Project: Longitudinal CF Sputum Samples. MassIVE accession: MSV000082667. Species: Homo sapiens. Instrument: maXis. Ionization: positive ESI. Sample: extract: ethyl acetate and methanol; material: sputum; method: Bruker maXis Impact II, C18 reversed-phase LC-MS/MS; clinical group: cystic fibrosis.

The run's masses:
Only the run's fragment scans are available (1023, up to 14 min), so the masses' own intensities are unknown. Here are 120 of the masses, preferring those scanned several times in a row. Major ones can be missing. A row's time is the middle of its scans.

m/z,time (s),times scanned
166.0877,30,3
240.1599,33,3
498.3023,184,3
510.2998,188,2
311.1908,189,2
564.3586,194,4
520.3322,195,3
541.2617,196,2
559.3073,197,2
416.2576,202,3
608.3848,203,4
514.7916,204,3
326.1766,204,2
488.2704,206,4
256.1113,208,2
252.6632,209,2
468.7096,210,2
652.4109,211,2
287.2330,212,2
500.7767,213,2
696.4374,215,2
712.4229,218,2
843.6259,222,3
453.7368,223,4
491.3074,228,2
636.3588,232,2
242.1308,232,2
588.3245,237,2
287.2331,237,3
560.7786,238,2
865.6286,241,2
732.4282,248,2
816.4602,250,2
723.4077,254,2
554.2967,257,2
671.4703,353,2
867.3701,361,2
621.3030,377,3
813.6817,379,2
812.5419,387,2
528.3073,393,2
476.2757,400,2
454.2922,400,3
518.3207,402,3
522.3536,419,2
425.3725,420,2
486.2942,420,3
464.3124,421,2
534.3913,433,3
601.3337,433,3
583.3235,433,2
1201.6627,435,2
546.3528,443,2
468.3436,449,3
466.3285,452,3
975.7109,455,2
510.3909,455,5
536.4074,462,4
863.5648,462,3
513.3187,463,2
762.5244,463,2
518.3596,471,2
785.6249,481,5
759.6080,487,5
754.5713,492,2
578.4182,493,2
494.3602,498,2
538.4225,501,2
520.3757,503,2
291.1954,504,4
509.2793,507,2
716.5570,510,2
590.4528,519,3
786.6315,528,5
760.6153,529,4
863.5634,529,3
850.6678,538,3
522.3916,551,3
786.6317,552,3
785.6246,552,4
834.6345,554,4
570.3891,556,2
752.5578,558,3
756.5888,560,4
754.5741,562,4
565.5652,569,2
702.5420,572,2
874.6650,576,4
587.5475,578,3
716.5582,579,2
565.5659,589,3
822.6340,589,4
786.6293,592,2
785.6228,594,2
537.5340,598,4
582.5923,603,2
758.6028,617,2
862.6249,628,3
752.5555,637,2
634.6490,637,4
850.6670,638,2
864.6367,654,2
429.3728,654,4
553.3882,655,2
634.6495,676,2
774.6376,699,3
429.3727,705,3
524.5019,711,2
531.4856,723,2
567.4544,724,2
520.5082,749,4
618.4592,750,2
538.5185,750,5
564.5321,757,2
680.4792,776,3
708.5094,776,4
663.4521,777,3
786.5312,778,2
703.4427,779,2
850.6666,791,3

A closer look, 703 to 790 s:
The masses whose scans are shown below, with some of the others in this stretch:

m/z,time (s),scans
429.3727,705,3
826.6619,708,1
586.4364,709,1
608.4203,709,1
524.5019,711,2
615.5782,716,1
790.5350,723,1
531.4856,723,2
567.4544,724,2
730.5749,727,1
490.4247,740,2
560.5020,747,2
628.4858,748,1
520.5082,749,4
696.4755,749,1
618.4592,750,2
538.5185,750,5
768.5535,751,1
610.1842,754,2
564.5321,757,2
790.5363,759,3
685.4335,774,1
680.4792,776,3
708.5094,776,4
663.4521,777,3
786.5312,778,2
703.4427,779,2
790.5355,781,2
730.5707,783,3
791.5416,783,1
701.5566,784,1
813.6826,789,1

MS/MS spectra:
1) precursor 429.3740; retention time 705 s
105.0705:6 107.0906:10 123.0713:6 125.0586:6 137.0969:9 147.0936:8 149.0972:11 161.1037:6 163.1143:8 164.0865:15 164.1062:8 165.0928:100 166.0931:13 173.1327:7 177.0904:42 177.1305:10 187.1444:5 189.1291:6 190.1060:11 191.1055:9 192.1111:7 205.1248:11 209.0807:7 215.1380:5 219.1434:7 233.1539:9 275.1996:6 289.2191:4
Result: Composition C29H49O2+; not identified further. A better scan would help confirm this.
Peak assignments:
105.0705 = C8H9+
137.0969 = C9H13O+
149.0972 = C10H13O+
165.0928 = C10H13O2+
173.1327 = C13H17+
189.1291 = C13H17O+
233.1539 = C15H21O2+
289.2191 = C19H29O2+

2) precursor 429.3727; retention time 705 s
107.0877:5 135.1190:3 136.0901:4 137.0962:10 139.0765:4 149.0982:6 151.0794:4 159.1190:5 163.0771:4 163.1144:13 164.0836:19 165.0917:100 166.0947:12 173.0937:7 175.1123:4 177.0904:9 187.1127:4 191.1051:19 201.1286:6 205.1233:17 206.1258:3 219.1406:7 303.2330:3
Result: Ion formula probably C29H49O2+. Likely class: Prenol lipids.
Peak assignments:
137.0962 = C9H13O+
139.0765 = C8H11O2+
164.0836 = C10H12O2+•
165.0917 = C10H13O2+
201.1286 = C14H17O+
205.1233 = C13H17O2+
Ranked candidates for C29H48O2 [M+H]+:
C=C(C)CCCC(C)CCCC(C)CCCC1(C)CCc2c(C)c(O)c(C)c(C)c2O1, p=24%
other, p=76%

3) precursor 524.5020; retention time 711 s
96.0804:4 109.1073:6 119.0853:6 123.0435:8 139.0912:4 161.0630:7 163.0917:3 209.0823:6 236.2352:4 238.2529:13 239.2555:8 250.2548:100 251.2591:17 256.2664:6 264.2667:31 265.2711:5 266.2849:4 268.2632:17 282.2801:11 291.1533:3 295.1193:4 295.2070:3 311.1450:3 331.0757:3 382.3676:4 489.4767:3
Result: Ion formula probably C33H66NO3+. A better scan would help confirm this.
Peak assignments:
96.0804 = C6H10N+
119.0853 = C9H11+
238.2529 = C16H32N+
250.2548 = C17H32N+
282.2801 = C18H36NO+

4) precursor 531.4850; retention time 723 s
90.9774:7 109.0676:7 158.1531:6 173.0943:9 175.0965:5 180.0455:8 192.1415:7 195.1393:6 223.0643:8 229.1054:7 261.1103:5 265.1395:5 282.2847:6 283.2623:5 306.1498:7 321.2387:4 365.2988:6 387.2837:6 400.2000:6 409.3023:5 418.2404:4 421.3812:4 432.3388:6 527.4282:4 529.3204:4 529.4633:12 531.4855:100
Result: Composition C32H64N2NaO2+; not identified further. Another ion of the same compound would help confirm this.

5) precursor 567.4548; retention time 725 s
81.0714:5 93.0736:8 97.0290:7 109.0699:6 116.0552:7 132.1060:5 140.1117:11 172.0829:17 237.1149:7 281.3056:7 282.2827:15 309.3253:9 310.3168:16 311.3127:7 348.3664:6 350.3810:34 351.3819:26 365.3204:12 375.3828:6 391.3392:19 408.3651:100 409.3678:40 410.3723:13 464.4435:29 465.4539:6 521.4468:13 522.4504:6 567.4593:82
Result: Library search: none. Formula: undetermined. Fragments with one fitting formula: 97.0290 C5H5O2+.

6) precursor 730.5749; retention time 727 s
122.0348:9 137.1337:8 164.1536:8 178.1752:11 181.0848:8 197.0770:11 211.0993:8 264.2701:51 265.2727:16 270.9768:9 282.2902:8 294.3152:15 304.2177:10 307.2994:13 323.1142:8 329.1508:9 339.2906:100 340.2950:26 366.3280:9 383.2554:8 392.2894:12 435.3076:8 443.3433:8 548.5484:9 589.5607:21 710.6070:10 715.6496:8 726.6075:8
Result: Likely the lipid PE O-36:2 (C41H80NO7P, [M+H]+).
Peak assignments:
137.1337 = C10H17+
264.2701 = C18H34N+
307.2994 = C21H39O+
339.2906 = C21H39O3+
383.2554 = C18H40O6P+
589.5607 = C39H73O3+

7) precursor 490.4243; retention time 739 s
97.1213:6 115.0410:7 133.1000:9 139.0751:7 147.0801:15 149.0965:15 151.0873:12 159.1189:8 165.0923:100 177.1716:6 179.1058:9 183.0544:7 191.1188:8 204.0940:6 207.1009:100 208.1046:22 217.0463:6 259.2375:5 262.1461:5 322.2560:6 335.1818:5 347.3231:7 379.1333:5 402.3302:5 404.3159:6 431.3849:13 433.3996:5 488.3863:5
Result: Composition C31H56NO3+; not identified further. A better scan would help confirm this.

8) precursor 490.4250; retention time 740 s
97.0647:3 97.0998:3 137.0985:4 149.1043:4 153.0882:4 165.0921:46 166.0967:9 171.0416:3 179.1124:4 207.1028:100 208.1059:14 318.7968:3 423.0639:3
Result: [M+NH4]+ of C31H52O3: alpha-TOCHOPHERYL ACETATE, CC(=O)Oc1c(C)c(C)c2c(c1C)CCC(C)(CCCC(C)CCCC(C)CCCC(C)C)O2, or an isomer much like it. Likely class: Prenol lipids. A better scan would help confirm this.
Peak assignments:
165.0921 = C10H13O2+
207.1028 = C12H15O3+
Ranked candidates for C31H52O3 [M+NH4]+:
alpha-TOCHOPHERYL ACETATE, CC(=O)Oc1c(C)c(C)c2c(c1C)CCC(C)(CCCC(C)CCCC(C)CCCC(C)C)O2, p=25%
CC(=O)Oc1c(C)c(C)c2c(c1C)CCC(C)(CCCCC(C)CCCC(C)CCC(C)C)O2, p=10%
CCCCCCCCCCCCCCCCC1(C)CCc2c(C)c(OC(C)=O)c(C)c(C)c2O1, p=10%
CCC(CCCC(C)CCCC(C)C)CCC1(C)CCc2c(C)c(OC(C)=O)c(C)c(C)c2O1, p=6%
CCC(C)CCCC(C)CCCC(C)CCC1(C)CCc2c(C)c(OC(C)=O)c(C)c(C)c2O1, p=5%
other, p=44%

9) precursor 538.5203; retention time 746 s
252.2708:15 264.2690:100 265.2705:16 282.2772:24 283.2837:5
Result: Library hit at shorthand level: Cer 18:1;O2/16:0 | C34H67NO3 | [M+H]+. Double-bond positions are not determined. Class: ceramide.
Peak assignments:
252.2708 = C17H34N+
264.2690 = C18H34N+

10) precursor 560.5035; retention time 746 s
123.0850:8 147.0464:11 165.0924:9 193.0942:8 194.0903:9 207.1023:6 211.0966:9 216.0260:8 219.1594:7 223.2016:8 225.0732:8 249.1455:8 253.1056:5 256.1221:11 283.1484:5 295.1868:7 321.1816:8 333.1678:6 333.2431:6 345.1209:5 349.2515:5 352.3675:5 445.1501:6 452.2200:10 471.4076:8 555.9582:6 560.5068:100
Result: Elutes with scan 9, and the two masses fit one molecule, C34H67NO3, as [M+H]+ there and [M+Na]+ here. So this ion is probably C34H67NNaO3+.

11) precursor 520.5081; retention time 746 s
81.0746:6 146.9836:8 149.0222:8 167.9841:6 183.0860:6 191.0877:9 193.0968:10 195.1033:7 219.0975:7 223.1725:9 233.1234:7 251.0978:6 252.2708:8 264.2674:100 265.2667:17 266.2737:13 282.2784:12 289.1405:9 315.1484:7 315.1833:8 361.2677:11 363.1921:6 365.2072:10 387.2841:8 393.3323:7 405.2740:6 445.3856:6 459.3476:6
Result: Composition C34H66NO2+; not identified further.

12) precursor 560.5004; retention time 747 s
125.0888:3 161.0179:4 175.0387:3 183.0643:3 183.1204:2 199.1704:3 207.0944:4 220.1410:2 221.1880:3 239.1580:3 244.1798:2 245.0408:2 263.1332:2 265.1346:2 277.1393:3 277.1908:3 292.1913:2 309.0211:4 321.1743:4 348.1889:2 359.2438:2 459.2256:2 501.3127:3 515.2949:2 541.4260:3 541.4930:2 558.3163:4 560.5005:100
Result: Comes out with scan 9, and the two masses fit one molecule, C34H67NO3, as [M+H]+ there and [M+Na]+ here. So this ion is probably C34H67NNaO3+.

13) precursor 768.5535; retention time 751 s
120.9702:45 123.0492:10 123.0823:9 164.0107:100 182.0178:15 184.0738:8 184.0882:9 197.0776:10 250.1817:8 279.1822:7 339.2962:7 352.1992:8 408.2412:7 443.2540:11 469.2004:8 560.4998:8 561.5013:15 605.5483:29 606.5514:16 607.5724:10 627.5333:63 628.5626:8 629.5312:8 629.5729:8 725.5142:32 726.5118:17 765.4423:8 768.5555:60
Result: Ion formula probably C43H79NO8P+. Likely class: Glycerophospholipids. A better scan would help confirm this.
Peak assignments:
164.0107 = C4H7NO4P+
184.0738 = C5H15NO4P+
250.1817 = C15H24NO2+
561.5013 = C33H70O4P+
606.5514 = C38H72NO4+
629.5312 = C37H74O5P+
725.5142 = C41H74O8P+ (C2H5N lost)
726.5118 = C40H73NO8P+ (C3H6 lost)
768.5555 = C43H79NO8P+ (precursor)

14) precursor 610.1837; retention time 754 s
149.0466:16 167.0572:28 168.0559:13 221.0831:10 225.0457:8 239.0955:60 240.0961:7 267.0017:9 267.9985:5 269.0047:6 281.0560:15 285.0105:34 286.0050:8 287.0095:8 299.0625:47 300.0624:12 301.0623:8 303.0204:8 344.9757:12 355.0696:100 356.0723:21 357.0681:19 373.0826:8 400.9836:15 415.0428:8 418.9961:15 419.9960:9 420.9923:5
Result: Reads as siloxane background ion.

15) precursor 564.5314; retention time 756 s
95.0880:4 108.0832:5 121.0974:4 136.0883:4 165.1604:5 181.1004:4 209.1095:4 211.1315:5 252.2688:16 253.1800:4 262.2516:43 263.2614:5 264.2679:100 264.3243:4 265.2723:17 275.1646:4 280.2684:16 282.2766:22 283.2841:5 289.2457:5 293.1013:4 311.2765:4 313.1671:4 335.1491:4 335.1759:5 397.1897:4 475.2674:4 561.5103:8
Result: Ion formula probably C36H70NO3+.

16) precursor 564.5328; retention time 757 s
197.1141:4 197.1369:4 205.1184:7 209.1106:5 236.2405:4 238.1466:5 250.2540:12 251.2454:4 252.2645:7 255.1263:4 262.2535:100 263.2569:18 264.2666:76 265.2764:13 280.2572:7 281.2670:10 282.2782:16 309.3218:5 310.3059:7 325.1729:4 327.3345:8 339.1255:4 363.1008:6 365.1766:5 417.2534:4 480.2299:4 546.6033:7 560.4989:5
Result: C36H70NO3+; most likely C36H69NO3 as [M+H]+. No structure assigned. A better scan would help confirm this.
Peak assignments:
250.2540 = C17H32N+
262.2535 = C18H32N+

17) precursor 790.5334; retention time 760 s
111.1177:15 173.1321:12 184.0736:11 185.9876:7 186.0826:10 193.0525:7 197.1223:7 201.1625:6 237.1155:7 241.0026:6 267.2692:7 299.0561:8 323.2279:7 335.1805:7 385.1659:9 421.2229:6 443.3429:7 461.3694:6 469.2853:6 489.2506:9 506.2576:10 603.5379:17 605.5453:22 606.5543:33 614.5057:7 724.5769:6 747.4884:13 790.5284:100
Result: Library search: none. Formula: undetermined. Losses from the precursor: C6H8O6 to 614.5057. Fragments with one fitting formula: 111.1177 C8H15+.

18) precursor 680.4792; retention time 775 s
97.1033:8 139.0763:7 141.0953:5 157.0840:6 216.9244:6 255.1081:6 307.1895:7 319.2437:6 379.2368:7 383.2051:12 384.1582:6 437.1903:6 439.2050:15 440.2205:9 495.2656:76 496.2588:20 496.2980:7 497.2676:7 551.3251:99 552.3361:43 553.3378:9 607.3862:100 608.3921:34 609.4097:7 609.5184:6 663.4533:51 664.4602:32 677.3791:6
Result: Ion formula probably C42H67NO4P+. A better scan would help confirm this.

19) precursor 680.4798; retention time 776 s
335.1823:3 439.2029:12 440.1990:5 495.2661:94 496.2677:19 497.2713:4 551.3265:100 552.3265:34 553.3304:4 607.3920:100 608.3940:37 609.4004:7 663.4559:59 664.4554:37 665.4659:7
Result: Ion formula probably C42H67NO4P+. Likely class: Organic phosphoric acids and derivatives.
Peak assignments:
439.2029 = C26H32O4P+
440.1990 = C25H31NO4P+
495.2661 = C30H40O4P+
552.3265 = C33H47NO4P+
607.3920 = C38H56O4P+ (C4H11N lost)
663.4559 = C42H64O4P+ (NH3 lost)
664.4554 = C41H63NO4P+ (CH4 lost)

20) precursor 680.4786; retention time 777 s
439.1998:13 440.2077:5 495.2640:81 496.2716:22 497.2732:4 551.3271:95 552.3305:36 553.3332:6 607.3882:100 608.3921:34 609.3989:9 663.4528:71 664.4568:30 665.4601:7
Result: Ion formula probably C42H67NO4P+. A better scan would help confirm this.

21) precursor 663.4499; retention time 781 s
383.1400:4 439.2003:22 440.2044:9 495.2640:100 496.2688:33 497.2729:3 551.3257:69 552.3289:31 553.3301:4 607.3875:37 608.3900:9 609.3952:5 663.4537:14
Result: Composition C42H64O4P+; not identified further. A better scan would help confirm this.

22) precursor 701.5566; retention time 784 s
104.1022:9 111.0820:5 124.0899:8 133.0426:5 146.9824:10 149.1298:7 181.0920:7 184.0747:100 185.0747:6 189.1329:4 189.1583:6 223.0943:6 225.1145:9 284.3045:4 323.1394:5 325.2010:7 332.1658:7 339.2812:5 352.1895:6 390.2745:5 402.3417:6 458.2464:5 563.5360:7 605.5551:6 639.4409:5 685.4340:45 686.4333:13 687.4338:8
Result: Likely the lipid SM 34:2;O2 (C39H77N2O6P, [M+H]+).
Peak assignments:
111.0820 = C7H11O+
149.1298 = C6H17N2O2+
184.0747 = C5H15NO4P+
352.1895 = C15H31NO6P+

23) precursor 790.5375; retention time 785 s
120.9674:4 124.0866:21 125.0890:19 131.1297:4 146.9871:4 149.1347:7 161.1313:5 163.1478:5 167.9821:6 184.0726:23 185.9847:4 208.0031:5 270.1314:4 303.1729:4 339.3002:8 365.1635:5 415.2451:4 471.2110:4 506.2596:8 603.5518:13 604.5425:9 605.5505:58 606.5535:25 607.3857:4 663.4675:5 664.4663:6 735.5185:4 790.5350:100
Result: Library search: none. Formula: undetermined. Fragments with one fitting formula: 131.1297 C5H15N4+.

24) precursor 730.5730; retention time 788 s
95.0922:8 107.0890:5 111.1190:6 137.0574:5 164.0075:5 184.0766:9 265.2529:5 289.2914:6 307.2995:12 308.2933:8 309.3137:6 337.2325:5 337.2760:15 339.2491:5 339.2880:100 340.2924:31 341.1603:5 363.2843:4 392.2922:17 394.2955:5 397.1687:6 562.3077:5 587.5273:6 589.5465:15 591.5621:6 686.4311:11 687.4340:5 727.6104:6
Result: Composition C41H81NO7P+; not identified further.

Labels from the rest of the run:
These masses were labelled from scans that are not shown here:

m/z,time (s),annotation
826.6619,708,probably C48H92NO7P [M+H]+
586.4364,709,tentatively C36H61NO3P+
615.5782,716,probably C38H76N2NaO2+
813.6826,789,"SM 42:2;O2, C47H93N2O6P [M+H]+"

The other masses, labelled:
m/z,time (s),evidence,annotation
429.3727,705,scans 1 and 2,probably C29H49O2+
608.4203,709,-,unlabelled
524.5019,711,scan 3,tentatively C33H66NO3+
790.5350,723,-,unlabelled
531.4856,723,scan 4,probably C32H64N2NaO2+
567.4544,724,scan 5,unlabelled
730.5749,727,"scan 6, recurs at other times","likely PE O-36:2, C41H80NO7P [M+H]+ (perhaps background, or a peak's tail)"
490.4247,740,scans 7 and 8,"likely alpha-TOCHOPHERYL ACETATE or an isomer, C31H52O3 [M+NH4]+"
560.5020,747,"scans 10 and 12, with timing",probably [M+Na]+ of the molecule that gives 538.5185 (putatively Cer 18:1;O2/16:0)
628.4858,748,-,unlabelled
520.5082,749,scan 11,probably C34H66NO2+
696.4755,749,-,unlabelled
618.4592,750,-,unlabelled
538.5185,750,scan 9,"putatively Cer 18:1;O2/16:0, C34H67NO3 [M+H]+"
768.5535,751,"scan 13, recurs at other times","tentatively C43H79NO8P+ (perhaps background, or a peak's tail)"
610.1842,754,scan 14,probably a siloxane background ion
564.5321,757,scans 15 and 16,probably C36H69NO3 [M+H]+
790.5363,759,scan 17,unlabelled
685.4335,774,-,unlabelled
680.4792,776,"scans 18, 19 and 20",tentatively C42H67NO4P+
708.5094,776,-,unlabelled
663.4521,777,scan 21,probably C42H64O4P+
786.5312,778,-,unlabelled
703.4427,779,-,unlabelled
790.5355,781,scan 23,unlabelled
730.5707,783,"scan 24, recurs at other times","probably C41H81NO7P+ (perhaps background, or a peak's tail)"
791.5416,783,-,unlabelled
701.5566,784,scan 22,"likely SM 34:2;O2, C39H77N2O6P [M+H]+"

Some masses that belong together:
- At 750 s, 2 masses probably come from one molecule, putatively Cer 18:1;O2/16:0 (C34H67NO3): 538.5185 [M+H]+ and 560.5020 [M+Na]+.